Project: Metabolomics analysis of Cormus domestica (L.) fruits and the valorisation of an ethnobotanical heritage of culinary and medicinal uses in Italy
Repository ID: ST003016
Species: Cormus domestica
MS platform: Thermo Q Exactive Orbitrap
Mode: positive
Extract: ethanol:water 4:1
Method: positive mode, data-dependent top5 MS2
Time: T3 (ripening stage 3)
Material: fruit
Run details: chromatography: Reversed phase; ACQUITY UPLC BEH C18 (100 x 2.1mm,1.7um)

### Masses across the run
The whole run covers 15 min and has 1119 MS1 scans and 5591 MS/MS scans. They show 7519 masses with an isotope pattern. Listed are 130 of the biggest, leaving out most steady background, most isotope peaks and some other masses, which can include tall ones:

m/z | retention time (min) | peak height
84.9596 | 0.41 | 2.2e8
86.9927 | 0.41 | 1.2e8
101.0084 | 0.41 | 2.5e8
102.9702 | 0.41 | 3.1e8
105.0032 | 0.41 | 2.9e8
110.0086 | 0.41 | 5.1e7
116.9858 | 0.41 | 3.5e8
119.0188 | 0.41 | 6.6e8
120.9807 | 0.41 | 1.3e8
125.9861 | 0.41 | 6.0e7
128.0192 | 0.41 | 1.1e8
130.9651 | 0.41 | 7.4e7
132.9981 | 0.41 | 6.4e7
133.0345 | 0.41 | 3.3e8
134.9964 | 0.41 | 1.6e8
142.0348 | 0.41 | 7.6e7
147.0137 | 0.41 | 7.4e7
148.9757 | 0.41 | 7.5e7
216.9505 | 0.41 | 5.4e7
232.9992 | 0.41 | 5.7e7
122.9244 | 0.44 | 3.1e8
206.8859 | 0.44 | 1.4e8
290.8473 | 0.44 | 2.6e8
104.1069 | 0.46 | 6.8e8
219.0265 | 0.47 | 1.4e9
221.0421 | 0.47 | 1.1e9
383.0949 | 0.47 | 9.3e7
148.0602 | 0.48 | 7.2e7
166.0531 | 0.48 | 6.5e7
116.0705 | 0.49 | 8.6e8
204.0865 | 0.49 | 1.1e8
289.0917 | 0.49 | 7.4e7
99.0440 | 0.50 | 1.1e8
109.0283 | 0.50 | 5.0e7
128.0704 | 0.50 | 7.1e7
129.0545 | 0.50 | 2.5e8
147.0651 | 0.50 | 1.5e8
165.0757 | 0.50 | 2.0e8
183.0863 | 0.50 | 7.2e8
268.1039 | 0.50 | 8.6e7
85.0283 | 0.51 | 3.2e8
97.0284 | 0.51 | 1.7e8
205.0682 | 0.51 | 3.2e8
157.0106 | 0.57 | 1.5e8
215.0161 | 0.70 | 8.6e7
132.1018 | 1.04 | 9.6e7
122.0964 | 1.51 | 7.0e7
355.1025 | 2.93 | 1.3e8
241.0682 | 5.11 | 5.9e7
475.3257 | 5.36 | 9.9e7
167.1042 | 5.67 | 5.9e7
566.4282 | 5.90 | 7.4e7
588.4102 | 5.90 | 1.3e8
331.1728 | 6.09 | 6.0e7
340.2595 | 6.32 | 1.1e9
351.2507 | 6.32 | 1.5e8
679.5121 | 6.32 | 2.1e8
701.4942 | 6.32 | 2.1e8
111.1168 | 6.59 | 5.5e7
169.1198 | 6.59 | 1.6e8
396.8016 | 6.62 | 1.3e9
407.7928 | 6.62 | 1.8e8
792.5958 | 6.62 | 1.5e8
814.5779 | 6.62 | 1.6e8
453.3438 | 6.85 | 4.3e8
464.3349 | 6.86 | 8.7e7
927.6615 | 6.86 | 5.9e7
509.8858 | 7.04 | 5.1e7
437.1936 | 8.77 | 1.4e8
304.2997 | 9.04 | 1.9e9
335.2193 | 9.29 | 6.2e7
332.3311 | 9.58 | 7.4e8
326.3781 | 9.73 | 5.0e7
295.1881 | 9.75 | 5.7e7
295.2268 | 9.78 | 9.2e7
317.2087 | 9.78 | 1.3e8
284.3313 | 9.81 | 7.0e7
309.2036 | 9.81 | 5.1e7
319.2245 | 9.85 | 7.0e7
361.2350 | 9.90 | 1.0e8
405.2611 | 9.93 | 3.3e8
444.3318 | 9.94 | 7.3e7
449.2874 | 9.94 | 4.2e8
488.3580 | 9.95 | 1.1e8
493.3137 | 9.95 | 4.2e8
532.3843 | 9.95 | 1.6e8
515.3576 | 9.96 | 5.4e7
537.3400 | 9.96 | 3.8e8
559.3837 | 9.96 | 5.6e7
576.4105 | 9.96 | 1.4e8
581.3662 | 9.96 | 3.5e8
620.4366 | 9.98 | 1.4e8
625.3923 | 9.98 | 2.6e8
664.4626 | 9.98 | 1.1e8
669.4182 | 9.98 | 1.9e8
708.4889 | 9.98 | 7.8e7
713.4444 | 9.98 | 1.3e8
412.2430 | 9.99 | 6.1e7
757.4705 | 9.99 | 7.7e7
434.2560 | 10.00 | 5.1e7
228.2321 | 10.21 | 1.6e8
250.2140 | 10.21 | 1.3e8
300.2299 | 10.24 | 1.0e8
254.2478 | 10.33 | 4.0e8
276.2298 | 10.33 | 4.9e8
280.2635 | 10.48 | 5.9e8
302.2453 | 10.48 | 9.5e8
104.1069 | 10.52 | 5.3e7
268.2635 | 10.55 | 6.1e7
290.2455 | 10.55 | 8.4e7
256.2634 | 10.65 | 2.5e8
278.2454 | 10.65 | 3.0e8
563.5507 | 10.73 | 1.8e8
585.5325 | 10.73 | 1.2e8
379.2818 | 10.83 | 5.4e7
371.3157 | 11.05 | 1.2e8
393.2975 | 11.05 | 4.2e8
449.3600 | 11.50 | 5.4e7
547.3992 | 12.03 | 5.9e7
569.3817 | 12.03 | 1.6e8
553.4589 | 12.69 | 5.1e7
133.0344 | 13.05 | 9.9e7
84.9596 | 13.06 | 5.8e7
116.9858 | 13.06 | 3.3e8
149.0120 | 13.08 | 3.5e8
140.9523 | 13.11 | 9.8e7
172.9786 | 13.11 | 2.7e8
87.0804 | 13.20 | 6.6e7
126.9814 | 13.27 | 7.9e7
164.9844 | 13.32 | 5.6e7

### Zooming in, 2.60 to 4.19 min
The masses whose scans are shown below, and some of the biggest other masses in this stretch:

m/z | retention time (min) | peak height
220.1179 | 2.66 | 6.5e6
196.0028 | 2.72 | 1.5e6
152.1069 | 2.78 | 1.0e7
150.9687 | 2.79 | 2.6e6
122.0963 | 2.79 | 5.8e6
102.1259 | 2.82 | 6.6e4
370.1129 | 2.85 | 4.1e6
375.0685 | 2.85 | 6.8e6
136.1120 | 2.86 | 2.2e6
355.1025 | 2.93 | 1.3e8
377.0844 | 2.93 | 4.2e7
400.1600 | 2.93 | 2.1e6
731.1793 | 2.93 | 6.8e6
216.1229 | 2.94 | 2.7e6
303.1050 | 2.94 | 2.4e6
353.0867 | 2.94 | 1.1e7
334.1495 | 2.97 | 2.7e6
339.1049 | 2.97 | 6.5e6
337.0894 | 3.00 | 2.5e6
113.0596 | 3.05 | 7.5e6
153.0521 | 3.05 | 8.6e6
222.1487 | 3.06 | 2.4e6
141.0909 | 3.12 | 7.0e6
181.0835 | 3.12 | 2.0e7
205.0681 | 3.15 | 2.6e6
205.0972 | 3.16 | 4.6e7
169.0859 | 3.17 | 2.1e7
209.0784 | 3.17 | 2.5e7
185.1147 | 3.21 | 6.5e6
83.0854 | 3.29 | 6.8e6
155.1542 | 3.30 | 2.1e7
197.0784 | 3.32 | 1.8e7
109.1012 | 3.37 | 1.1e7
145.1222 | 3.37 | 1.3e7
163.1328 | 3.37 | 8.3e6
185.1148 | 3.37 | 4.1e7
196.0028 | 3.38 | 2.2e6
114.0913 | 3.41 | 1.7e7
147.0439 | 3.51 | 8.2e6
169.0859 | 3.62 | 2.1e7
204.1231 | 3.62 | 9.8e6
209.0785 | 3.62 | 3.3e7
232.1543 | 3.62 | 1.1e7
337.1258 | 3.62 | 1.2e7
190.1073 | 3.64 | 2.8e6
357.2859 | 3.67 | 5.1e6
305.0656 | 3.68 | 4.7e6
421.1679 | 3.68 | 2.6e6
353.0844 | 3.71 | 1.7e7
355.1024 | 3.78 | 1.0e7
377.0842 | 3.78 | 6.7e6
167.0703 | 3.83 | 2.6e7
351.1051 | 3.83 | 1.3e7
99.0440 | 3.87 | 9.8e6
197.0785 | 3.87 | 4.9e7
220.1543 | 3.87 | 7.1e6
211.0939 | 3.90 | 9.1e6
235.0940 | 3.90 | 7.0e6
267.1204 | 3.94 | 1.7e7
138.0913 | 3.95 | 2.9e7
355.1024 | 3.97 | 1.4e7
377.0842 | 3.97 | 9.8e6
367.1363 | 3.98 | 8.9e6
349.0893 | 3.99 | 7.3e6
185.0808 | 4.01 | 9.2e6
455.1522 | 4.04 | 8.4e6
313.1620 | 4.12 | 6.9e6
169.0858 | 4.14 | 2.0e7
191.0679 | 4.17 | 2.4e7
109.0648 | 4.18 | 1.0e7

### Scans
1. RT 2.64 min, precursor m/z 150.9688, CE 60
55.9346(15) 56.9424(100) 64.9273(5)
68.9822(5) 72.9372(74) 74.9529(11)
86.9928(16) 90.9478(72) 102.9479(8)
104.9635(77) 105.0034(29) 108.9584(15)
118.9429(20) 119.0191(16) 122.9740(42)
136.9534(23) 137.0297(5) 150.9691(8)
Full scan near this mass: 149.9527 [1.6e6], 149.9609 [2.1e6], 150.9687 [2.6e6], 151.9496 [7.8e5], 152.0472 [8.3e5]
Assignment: Likely iron adduct ion: FeC2H7O4+.

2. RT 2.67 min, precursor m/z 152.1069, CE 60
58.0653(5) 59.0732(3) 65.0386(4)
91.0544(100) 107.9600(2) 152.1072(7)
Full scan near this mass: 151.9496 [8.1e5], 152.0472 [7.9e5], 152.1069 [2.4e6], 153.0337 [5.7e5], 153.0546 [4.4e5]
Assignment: The ion is C9H14NO+. Likely class: Benzene and substituted derivatives.
Peak formulas, by exact mass: 58.0653: C3H8N+ (loss of C6H6O); 91.0544: C7H7+ (loss of C2H7NO); 152.1072: C9H14NO+ (precursor)

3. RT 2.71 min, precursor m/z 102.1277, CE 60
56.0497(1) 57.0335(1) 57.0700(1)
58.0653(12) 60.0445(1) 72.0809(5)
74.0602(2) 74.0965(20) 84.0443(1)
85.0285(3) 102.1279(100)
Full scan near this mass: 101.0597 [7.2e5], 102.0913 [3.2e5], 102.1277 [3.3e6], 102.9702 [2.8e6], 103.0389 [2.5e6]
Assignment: The ion is C6H16N+. Likely class: Organonitrogen compounds.
Peak formulas, by exact mass: 57.0700: C4H9+ (loss of C2H7N); 58.0653: C3H8N+ (loss of C3H8); 72.0809: C4H10N+ (loss of C2H6); 74.0965: C4H12N+ (loss of C2H4); 102.1279: C6H16N+ (precursor)

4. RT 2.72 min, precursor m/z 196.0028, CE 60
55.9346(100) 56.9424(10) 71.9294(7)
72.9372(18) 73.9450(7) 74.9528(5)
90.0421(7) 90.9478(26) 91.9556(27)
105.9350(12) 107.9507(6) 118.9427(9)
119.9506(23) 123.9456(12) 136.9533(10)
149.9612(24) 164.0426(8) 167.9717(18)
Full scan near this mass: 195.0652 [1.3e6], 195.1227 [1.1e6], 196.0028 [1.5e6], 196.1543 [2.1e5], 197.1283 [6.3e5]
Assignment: Reads as inorganic or metal-containing ion.

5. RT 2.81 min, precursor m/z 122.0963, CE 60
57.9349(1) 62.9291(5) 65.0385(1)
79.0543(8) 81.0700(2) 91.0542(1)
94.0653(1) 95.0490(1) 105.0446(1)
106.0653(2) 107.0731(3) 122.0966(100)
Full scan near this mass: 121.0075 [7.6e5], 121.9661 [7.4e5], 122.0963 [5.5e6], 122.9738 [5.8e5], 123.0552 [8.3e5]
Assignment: The ion is C8H12N+. Likely class: Pyridines and derivatives.
Peak formulas, by exact mass: 65.0385: C5H5+ (loss of C3H7N); 79.0543: C6H7+ (loss of C2H5N); 81.0700: C6H9+ (loss of C2H3N); 91.0542: C7H7+ (loss of CH5N); 94.0653: C6H8N+ (loss of C2H4); 106.0653: C7H8N+ (loss of CH4); 107.0731: C7H9N+•; 122.0966: C8H12N+ (precursor)

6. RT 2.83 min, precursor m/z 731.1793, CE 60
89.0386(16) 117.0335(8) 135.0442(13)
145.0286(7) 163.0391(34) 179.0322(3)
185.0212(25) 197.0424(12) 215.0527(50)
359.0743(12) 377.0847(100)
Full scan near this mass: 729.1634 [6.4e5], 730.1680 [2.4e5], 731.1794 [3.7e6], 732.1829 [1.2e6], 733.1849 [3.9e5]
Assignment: The ion is C32H36NaO18+. Likely class: Organooxygen compounds.
Peak formulas, by exact mass: 89.0386: C7H5+; 117.0335: C8H5O+; 135.0442: C8H7O2+; 145.0286: C9H5O2+; 163.0391: C9H7O3+; 185.0212: C9H6NaO3+; 197.0424: C7H10NaO5+; 215.0527: C7H12NaO6+; 359.0743: C16H16NaO8+; 377.0847: C16H18NaO9+

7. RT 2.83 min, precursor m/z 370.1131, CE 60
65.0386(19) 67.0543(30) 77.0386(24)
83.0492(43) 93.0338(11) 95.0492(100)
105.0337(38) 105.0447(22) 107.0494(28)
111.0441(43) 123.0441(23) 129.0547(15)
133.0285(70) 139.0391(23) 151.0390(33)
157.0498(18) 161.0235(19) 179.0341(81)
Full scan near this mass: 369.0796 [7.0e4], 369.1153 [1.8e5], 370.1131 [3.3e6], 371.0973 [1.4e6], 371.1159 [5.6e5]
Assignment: The ion is C16H20NO9+.
Peak formulas, by exact mass: 65.0386: C5H5+; 67.0543: C5H7+; 77.0386: C6H5+; 83.0492: C5H7O+; 93.0338: C6H5O+; 95.0492: C6H7O+; 105.0337: C7H5O+; 107.0494: C7H7O+; 111.0441: C6H7O2+; 123.0441: C7H7O2+; 129.0547: C6H9O3+; 133.0285: C8H5O2+; 139.0391: C7H7O3+; 151.0390: C8H7O3+; 157.0498: C7H9O4+; 161.0235: C9H5O3+; 179.0341: C9H7O4+

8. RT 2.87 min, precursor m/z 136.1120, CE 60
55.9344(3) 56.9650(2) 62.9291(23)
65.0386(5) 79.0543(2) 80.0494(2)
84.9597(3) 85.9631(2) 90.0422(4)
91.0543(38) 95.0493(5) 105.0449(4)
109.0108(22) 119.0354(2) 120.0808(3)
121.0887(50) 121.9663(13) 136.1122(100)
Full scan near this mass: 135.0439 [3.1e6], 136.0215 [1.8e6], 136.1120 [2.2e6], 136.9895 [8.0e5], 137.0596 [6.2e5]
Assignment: The ion is C9H14N+.
Peak formulas, by exact mass: 65.0386: C5H5+ (loss of C4H9N); 80.0494: C5H6N+ (loss of C4H8); 91.0543: C7H7+ (loss of C2H7N); 120.0808: C8H10N+ (loss of CH4); 121.0887: C8H11N+•; 136.1122: C9H14N+ (precursor)

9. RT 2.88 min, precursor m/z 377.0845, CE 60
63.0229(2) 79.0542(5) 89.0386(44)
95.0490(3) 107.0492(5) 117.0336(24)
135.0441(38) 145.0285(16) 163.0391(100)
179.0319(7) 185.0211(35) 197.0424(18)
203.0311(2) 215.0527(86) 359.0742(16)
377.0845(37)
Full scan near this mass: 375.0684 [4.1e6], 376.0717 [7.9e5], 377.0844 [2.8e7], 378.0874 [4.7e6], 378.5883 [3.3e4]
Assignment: [M+Na]+ of C16H18O9. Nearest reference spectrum Chlorogenic Acid, O=C(C=Cc1ccc(O)c(O)c1)OC1CC(O)(C(=O)O)CC(O)C1O; the fit is partial, so an isomer is as likely.
Peak formulas, by exact mass: 117.0336: C8H5O+; 135.0441: C8H7O2+; 145.0285: C9H5O2+; 163.0391: C9H7O3+; 179.0319: C7H8NaO4+; 185.0211: C9H6NaO3+; 197.0424: C7H10NaO5+; 215.0527: C7H12NaO6+; 377.0845: C16H18NaO9+ (precursor)

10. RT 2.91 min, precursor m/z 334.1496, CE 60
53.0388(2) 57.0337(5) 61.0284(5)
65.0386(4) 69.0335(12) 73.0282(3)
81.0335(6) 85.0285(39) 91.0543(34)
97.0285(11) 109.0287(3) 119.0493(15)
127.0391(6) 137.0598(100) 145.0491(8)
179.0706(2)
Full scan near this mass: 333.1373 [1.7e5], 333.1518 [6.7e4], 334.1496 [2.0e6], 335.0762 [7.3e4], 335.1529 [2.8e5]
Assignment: Ion C14H24NO8+, likely [M+NH4]+ of C14H20O8; structure open. Likely class: Organooxygen compounds.
Possible structures for C14H20O8 [M+NH4]+ (probability): 2-Hydroxy-4-(2-hydroxyethyl)phenyl-beta-D-glucopyranoside, OCCc1ccc(OC2OC(CO)C(O)C(O)C2O)c(O)c1 20%; Cimidahurinine, OCCc1ccc(O)c(OC2OC(CO)C(O)C(O)C2O)c1 9%; something else 71%
Peak formulas, by exact mass: 57.0337: C3H5O+; 61.0284: C2H5O2+; 65.0386: C5H5+; 69.0335: C4H5O+; 81.0335: C5H5O+; 85.0285: C4H5O2+; 91.0543: C7H7+; 97.0285: C5H5O2+; 119.0493: C8H7O+; 127.0391: C6H7O3+; 137.0598: C8H9O2+; 145.0491: C6H9O4+

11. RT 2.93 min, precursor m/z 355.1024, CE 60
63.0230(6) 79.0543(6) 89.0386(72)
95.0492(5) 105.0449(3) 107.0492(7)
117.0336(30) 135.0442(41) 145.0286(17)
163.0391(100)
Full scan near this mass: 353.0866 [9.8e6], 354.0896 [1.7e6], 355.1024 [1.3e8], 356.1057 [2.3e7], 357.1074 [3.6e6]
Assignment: Appears at about the same time as scan 9, and the two masses fit one molecule, C16H18O9, as [M+Na]+ there and [M+H]+ here. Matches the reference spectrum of Chlorogenic Acid. Formula C16H18O9, ion [M+H]+, structure O=C(C=Cc1ccc(O)c(O)c1)OC1CC(O)(C(=O)O)CC(O)C1O. Alternative with the same formula: Cryptochlorogenic acid (O=C(C=Cc1ccc(O)c(O)c1)OC1C(O)CC(O)(C(=O)O)CC1O).
Peak formulas, by exact mass: 63.0230: C5H3+; 79.0543: C6H7+; 89.0386: C7H5+; 95.0492: C6H7O+; 107.0492: C7H7O+; 117.0336: C8H5O+; 135.0442: C8H7O2+; 145.0286: C9H5O2+; 163.0391: C9H7O3+

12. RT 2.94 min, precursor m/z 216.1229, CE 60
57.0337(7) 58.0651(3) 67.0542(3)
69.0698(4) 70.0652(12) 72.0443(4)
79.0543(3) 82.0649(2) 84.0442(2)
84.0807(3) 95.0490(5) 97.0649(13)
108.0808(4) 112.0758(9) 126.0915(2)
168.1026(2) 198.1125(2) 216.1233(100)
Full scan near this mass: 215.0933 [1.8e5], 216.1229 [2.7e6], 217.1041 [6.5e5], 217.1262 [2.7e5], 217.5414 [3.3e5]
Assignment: Ion C10H18NO4+, likely [M+H]+ of C10H17NO4; structure open.
Peak formulas, by exact mass: 57.0337: C3H5O+; 58.0651: C3H8N+; 67.0542: C5H7+; 69.0698: C5H9+; 70.0652: C4H8N+; 72.0443: C3H6NO+; 79.0543: C6H7+; 82.0649: C5H8N+; 84.0442: C4H6NO+; 84.0807: C5H10N+; 95.0490: C6H7O+; 97.0649: C6H9O+; 108.0808: C7H10N+; 112.0758: C6H10NO+; 126.0915: C7H12NO+ (loss of C3H6O3); 168.1026: C9H14NO2+ (loss of CH4O2); 198.1125: C10H16NO3+ (loss of H2O); 216.1233: C10H18NO4+ (precursor)

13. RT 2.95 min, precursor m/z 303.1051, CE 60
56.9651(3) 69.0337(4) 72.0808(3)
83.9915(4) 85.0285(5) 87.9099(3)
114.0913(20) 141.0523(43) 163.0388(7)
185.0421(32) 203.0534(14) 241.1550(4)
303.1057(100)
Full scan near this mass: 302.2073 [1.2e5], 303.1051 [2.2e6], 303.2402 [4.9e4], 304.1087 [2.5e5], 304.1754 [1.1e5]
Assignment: Ion C11H20NaO8+, likely [M+Na]+ of C11H20O8; structure open.
Peak formulas, by exact mass: 69.0337: C4H5O+; 85.0285: C4H5O2+; 141.0523: C5H10NaO3+; 163.0388: C9H7O3+; 185.0421: C6H10NaO5+; 203.0534: C6H12NaO6+; 303.1057: C11H20NaO8+ (precursor)

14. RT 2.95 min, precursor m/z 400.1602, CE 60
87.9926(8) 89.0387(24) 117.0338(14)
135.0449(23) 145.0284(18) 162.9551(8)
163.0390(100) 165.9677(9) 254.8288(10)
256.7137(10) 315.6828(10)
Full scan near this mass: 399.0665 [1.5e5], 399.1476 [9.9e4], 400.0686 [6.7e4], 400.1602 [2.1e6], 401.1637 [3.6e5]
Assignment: Ion C18H26NO9+, likely [M+NH4]+ of C18H22O9; structure open.
Possible structures for C18H22O9 [M+NH4]+ (probability): Ethyl chlorogenate, CCOC(=O)C1(O)CC(O)C(O)C(OC(=O)C=Cc2ccc(O)c(O)c2)C1 16%; CC1(C)OCC(C(CC(O)C(=O)O)OC(=O)C=Cc2ccc(O)c(O)c2)O1 4%; CCOC(=O)OC1(OC(=O)C=Cc2ccc(O)c(O)c2)CCC(O)(O)CC1 4%; Ethyl 4-O-caffeoylquinate, CCOC(=O)C1(O)CC(O)C(OC(=O)C=Cc2ccc(O)c(O)c2)C(O)C1 3%; something else 73%
Peak formulas, by exact mass: 89.0387: C7H5+; 117.0338: C8H5O+; 135.0449: C8H7O2+; 145.0284: C9H5O2+; 163.0390: C9H7O3+

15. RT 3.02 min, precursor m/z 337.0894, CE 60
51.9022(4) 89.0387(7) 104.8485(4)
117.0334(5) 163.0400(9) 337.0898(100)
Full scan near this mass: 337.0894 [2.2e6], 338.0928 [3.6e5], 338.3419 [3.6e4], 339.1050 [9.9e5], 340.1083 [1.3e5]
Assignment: Ion C14H18NaO8+, likely [M+Na]+ of C14H18O8; structure open. Likely class: Organooxygen compounds. Another ion of the same compound would help confirm this.
Peak formulas, by exact mass: 89.0387: C7H5+; 117.0334: C8H5O+; 163.0400: C9H7O3+; 337.0898: C14H18NaO8+ (precursor)

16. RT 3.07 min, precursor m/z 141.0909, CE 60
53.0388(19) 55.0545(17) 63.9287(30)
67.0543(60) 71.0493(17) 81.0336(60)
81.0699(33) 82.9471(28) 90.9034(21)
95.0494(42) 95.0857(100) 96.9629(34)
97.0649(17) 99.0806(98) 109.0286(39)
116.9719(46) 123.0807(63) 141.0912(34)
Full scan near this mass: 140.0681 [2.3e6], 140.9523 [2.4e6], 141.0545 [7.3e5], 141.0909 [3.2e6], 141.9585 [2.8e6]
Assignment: Ion C8H13O2+, likely [M+H]+ of C8H12O2; structure open.
Peak formulas, by exact mass: 53.0388: C4H5+ (loss of C4H8O2); 55.0545: C4H7+ (loss of C4H6O2); 67.0543: C5H7+ (loss of C3H6O2); 71.0493: C4H7O+ (loss of C4H6O); 81.0336: C5H5O+ (loss of C3H8O); 81.0699: C6H9+ (loss of C2H4O2); 95.0494: C6H7O+ (loss of C2H6O); 95.0857: C7H11+ (loss of CH2O2); 97.0649: C6H9O+ (loss of C2H4O); 99.0806: C6H11O+ (loss of C2H2O); 123.0807: C8H11O+ (loss of H2O); 141.0912: C8H13O2+ (precursor)

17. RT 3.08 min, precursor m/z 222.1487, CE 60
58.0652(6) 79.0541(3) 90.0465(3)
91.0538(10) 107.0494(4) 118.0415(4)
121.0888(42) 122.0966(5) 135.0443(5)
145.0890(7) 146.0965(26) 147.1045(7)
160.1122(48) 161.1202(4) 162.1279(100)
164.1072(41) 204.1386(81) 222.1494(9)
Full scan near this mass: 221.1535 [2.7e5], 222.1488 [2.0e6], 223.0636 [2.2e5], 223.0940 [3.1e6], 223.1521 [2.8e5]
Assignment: The ion is C13H20NO2+. Likely class: Pyridines and derivatives.
Peak formulas, by exact mass: 58.0652: C3H8N+; 91.0538: C7H7+; 121.0888: C8H11N+•; 122.0966: C8H12N+; 135.0443: C8H7O2+ (loss of C5H13N); 146.0965: C10H12N+ (loss of C3H8O2); 160.1122: C11H14N+ (loss of C2H6O2); 162.1279: C11H16N+ (loss of C2H4O2); 164.1072: C10H14NO+ (loss of C3H6O); 204.1386: C13H18NO+ (loss of H2O); 222.1494: C13H20NO2+ (precursor)

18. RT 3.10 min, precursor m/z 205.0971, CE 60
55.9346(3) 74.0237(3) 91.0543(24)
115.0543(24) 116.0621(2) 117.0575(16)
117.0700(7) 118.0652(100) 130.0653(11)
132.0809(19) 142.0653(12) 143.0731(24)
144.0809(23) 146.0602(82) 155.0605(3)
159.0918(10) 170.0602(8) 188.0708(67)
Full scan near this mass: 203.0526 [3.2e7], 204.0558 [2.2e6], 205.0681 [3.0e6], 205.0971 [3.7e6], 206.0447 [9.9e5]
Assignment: Level 2: Tryptophan | C11H12N2O2 | [M+H]+ | NC(Cc1c[nH]c2ccccc12)C(=O)O.
Peak formulas, by exact mass: 91.0543: C7H7+; 115.0543: C9H7+ (loss of C2H6N2O2); 117.0575: C8H7N+•; 118.0652: C8H8N+ (piece *c1c[nH]c2ccccc12); 130.0653: C9H8N+ indolylmethyl (quinolinium); 132.0809: C9H10N+ (piece *Cc1c[nH]c2ccccc12); 142.0653: C10H8N+ (loss of CH5NO2); 143.0731: C10H9N+•; 144.0809: C10H10N+ (loss of CH3NO2); 146.0602: C9H8NO+ (loss of C2H5NO); 159.0918: C10H11N2+ tryptophan immonium; 170.0602: C11H8NO+ (loss of H2O + NH3); 188.0708: C11H10NO2+ (loss of NH3)

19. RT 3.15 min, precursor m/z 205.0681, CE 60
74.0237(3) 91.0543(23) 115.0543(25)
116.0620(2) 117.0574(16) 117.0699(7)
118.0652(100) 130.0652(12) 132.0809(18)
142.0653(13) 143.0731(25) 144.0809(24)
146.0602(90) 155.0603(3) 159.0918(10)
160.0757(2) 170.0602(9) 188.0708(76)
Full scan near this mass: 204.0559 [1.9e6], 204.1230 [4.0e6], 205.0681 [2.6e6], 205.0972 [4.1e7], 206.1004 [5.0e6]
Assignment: The ion is C6H14NaO6+. Another ion of the same compound would help confirm this. Some main peaks are unassigned, so the spectrum may be mixed. The spectrum may be mixed.

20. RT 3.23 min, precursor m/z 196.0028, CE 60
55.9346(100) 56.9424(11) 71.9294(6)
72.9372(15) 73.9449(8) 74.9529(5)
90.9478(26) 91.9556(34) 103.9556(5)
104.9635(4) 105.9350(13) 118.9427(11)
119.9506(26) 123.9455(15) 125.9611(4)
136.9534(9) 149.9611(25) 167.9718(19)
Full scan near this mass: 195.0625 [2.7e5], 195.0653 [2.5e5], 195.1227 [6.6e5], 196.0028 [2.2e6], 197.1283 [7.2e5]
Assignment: Reads as inorganic or metal-containing ion.

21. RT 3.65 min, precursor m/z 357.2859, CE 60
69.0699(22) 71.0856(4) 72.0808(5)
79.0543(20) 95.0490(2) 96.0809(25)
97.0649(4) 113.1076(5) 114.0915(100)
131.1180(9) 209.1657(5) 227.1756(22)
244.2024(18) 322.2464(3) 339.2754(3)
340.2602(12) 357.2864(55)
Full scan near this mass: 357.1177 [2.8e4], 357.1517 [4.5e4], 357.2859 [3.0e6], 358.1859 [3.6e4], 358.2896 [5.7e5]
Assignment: Ion C18H37N4O3+, likely [M+H]+ of C18H36N4O3; structure open.
Possible structures for C18H36N4O3 [M+H]+ (probability): NCCCCCC(=O)NCCCCCC(=O)NCCCCCC(N)=O (in silico) 21%; something else 79%
Peak formulas, by exact mass: 69.0699: C5H9+; 72.0808: C4H10N+; 79.0543: C6H7+; 96.0809: C6H10N+; 97.0649: C6H9O+; 113.1076: C6H13N2+; 114.0915: C6H12NO+; 131.1180: C6H15N2O+; 209.1657: C12H21N2O+; 227.1756: C12H23N2O2+; 244.2024: C12H26N3O2+; 340.2602: C18H34N3O3+ (loss of NH3); 357.2864: C18H37N4O3+ (precursor)

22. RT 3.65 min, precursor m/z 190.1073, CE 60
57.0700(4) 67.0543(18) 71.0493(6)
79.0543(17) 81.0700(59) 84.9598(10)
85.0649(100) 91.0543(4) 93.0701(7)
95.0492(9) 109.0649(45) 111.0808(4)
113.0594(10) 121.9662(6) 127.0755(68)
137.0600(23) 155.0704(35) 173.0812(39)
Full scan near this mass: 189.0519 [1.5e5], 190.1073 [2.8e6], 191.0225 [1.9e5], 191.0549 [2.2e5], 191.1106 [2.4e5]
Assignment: The ion is C8H16NO4+.
Peak formulas, by exact mass: 67.0543: C5H7+; 71.0493: C4H7O+; 79.0543: C6H7+; 81.0700: C6H9+; 85.0649: C5H9O+; 91.0543: C7H7+; 93.0701: C7H9+; 95.0492: C6H7O+; 109.0649: C7H9O+; 113.0594: C6H9O2+ (loss of C2H7NO2); 127.0755: C7H11O2+ (loss of CH5NO2); 137.0600: C8H9O2+ (loss of 2 H2O + NH3); 155.0704: C8H11O3+ (loss of H2O + NH3); 173.0812: C8H13O4+ (loss of NH3)

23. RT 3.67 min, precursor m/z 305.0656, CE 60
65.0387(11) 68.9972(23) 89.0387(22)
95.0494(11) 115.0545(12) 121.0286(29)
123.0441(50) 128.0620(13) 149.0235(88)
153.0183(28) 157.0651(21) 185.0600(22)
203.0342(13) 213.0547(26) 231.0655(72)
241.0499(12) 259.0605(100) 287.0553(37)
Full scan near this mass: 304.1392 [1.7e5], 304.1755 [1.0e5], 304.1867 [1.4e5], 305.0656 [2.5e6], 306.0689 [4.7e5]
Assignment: Formula C15H12O7, ion [M+H]+. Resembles Taxifolin (O=C1c2c(O)cc(O)cc2OC(c2ccc(O)c(O)c2)C1O) but not peak for peak; possibly an isomer. Ambiguous: 2-(3,4-dihydroxyphenyl)-3,5,7-trihydroxy-2,3-dihydrochromen-4-one (O=C1C(O)c2c(O)cc(O)cc2OC1c1ccc(O)c(O)c1) fits too.
Peak formulas, by exact mass: 65.0387: C5H5+; 68.9972: C3HO2+; 95.0494: C6H7O+; 121.0286: C7H5O2+; 123.0441: C7H7O2+; 149.0235: C8H5O3+; 153.0183: C7H5O4+; 157.0651: C11H9O+; 185.0600: C12H9O2+; 203.0342: C11H7O4+; 213.0547: C13H9O3+ (loss of C2H4O4); 231.0655: C13H11O4+ (loss of C2H2O3); 241.0499: C14H9O4+ (loss of CH2O2 + H2O); 259.0605: C14H11O5+ (loss of CH2O2); 287.0553: C15H11O6+ (loss of H2O)

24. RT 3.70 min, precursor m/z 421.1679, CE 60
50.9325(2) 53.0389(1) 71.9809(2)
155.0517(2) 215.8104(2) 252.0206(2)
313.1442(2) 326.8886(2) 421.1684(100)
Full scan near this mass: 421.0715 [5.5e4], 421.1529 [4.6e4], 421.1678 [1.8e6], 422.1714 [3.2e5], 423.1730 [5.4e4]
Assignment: Best ion formula, uncertain: C16H30NaO11+. A better scan would help confirm this.

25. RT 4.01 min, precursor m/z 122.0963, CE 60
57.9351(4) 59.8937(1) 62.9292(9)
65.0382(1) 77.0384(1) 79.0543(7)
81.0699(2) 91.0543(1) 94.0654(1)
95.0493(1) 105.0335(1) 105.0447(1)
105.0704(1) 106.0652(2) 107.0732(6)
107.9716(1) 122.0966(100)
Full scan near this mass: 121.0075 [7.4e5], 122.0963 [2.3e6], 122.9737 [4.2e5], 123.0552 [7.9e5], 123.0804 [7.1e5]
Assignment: Ion C8H12N+, likely [M+H]+ of C8H11N; structure open. Likely class: Pyridines and derivatives.
Possible structures for C8H11N [M+H]+ (probability): 2,4,6-Trimethylpyridine, Cc1cc(C)nc(C)c1 43%; 2,3,6-trimethylpyridine, Cc1ccc(C)c(C)n1 4%; something else 53%
Peak formulas, by exact mass: 65.0382: C5H5+ (loss of C3H7N); 77.0384: C6H5+ (loss of C2H7N); 79.0543: C6H7+ (loss of C2H5N); 81.0699: C6H9+ (loss of C2H3N); 91.0543: C7H7+ (loss of CH5N); 94.0654: C6H8N+ (loss of C2H4); 105.0704: C8H9+ (loss of NH3); 106.0652: C7H8N+ (loss of CH4); 107.0732: C7H9N+•; 122.0966: C8H12N+ (precursor)

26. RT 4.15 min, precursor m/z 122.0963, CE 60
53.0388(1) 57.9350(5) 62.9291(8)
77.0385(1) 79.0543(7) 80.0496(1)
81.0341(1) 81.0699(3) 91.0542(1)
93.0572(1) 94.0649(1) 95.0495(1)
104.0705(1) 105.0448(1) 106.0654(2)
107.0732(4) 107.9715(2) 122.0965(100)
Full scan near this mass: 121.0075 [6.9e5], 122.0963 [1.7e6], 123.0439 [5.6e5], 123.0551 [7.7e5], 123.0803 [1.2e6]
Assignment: The ion is C8H12N+.
Peak formulas, by exact mass: 53.0388: C4H5+ (loss of C4H7N); 77.0385: C6H5+ (loss of C2H7N); 79.0543: C6H7+ (loss of C2H5N); 80.0496: C5H6N+ (loss of C3H6); 81.0699: C6H9+ (loss of C2H3N); 91.0542: C7H7+ (loss of CH5N); 94.0649: C6H8N+ (loss of C2H4); 106.0654: C7H8N+ (loss of CH4); 107.0732: C7H9N+•; 122.0965: C8H12N+ (precursor)

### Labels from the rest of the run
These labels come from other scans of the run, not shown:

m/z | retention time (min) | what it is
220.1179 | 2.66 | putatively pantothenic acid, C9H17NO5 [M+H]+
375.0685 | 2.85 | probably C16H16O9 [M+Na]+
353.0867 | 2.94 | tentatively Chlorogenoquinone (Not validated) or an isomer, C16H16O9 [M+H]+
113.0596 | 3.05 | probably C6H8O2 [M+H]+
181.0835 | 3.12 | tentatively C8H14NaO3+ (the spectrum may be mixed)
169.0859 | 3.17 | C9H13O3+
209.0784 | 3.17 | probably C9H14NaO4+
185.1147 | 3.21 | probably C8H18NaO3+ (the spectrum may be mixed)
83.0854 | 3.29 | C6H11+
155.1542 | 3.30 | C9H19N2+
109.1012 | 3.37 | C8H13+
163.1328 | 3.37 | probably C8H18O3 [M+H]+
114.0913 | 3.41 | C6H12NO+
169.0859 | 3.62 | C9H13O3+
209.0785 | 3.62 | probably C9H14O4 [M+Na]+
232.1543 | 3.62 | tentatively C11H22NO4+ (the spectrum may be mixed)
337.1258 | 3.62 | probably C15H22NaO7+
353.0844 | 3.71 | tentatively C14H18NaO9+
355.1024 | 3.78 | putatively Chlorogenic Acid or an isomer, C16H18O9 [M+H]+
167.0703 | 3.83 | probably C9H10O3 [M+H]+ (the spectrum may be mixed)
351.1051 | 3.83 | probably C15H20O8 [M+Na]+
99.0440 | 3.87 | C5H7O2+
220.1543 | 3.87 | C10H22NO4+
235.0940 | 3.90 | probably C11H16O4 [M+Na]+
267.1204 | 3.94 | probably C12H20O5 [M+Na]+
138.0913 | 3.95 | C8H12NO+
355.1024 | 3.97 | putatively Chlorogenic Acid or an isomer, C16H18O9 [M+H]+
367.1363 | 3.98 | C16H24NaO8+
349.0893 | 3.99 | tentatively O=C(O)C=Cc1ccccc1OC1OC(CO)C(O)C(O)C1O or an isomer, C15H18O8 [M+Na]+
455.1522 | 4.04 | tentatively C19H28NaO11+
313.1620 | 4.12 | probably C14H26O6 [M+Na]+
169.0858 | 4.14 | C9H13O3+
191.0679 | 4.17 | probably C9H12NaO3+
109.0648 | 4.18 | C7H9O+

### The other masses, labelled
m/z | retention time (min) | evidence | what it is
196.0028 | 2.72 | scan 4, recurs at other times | probably an inorganic or metal-containing ion (perhaps background, or a peak's tail)
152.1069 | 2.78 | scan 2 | C9H14NO+
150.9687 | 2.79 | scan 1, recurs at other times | probably an iron adduct ion (perhaps background, or a peak's tail)
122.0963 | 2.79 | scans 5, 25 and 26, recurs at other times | probably C8H11N [M+H]+ (perhaps background, or a peak's tail)
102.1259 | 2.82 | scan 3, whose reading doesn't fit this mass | not assigned
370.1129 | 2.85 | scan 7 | C16H20NO9+
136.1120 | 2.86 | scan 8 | C9H14N+
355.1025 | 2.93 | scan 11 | putatively Chlorogenic Acid or an isomer, C16H18O9 [M+H]+
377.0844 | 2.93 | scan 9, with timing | probably [M+Na]+ of the molecule that gives 355.1025 (putatively Chlorogenic Acid or an isomer)
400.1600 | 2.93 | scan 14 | probably C18H22O9 [M+NH4]+
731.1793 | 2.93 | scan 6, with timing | probably [2M+Na]+ of the molecule that gives 355.1025 (putatively Chlorogenic Acid or an isomer)
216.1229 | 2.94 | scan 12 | probably C10H17NO4 [M+H]+
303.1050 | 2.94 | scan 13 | probably C11H20O8 [M+Na]+
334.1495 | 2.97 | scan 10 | probably C14H20O8 [M+NH4]+
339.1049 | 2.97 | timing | probably [M+Na]+ of the molecule that gives 334.1495 (C14H20O8)
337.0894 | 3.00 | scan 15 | probably C14H18O8 [M+Na]+
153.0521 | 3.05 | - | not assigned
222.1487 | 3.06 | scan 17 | C13H20NO2+
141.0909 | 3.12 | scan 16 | probably C8H12O2 [M+H]+
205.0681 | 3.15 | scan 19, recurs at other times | probably C6H14NaO6+ (the spectrum may be mixed) (perhaps background, or a peak's tail)
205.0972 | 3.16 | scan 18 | putatively Tryptophan, C11H12N2O2 [M+H]+
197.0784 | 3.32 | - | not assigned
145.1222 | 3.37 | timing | probably [M+H-H2O]+ of the molecule that gives 163.1328 (C8H18O3)
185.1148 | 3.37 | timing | probably [M+Na]+ of the molecule that gives 163.1328 (C8H18O3)
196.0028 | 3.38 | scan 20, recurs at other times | probably an inorganic or metal-containing ion (perhaps background, or a peak's tail)
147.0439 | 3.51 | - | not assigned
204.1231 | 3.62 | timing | probably [M+NH4]+ of the molecule that gives 209.0785 (C9H14O4)
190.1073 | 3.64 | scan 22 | C8H16NO4+
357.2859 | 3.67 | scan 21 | probably C18H36N4O3 [M+H]+
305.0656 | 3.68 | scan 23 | tentatively Taxifolin or an isomer, C15H12O7 [M+H]+
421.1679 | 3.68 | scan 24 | tentatively C16H30NaO11+
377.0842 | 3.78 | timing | probably [M+Na]+ of the molecule that gives 355.1024 (putatively Chlorogenic Acid or an isomer)
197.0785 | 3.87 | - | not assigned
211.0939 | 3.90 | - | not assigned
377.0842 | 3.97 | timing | probably [M+Na]+ of the molecule that gives 355.1024 (putatively Chlorogenic Acid or an isomer)
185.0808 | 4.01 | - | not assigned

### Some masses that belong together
- At 2.93 min, 3 masses probably come from one molecule, putatively Chlorogenic Acid or an isomer (C16H18O9): 355.1025 [M+H]+, 377.0844 [M+Na]+ and 731.1793 [2M+Na]+.
- At 2.97 min, 2 masses probably come from one molecule, C14H20O8: 334.1495 [M+NH4]+ and 339.1049 [M+Na]+.
- At 3.37 min, 3 masses probably come from one molecule, C8H18O3: 163.1328 [M+H]+, 185.1148 [M+Na]+ and 145.1222 [M+H-H2O]+.
- At 3.62 min, 2 masses probably come from one molecule, C9H14O4: 209.0785 [M+Na]+ and 204.1231 [M+NH4]+.
- At 3.78 min, 2 masses probably come from one molecule, putatively Chlorogenic Acid or an isomer (C16H18O9): 355.1024 [M+H]+ and 377.0842 [M+Na]+.
- At 3.97 min, 2 masses probably come from one molecule, putatively Chlorogenic Acid or an isomer (C16H18O9): 355.1024 [M+H]+ and 377.0842 [M+Na]+.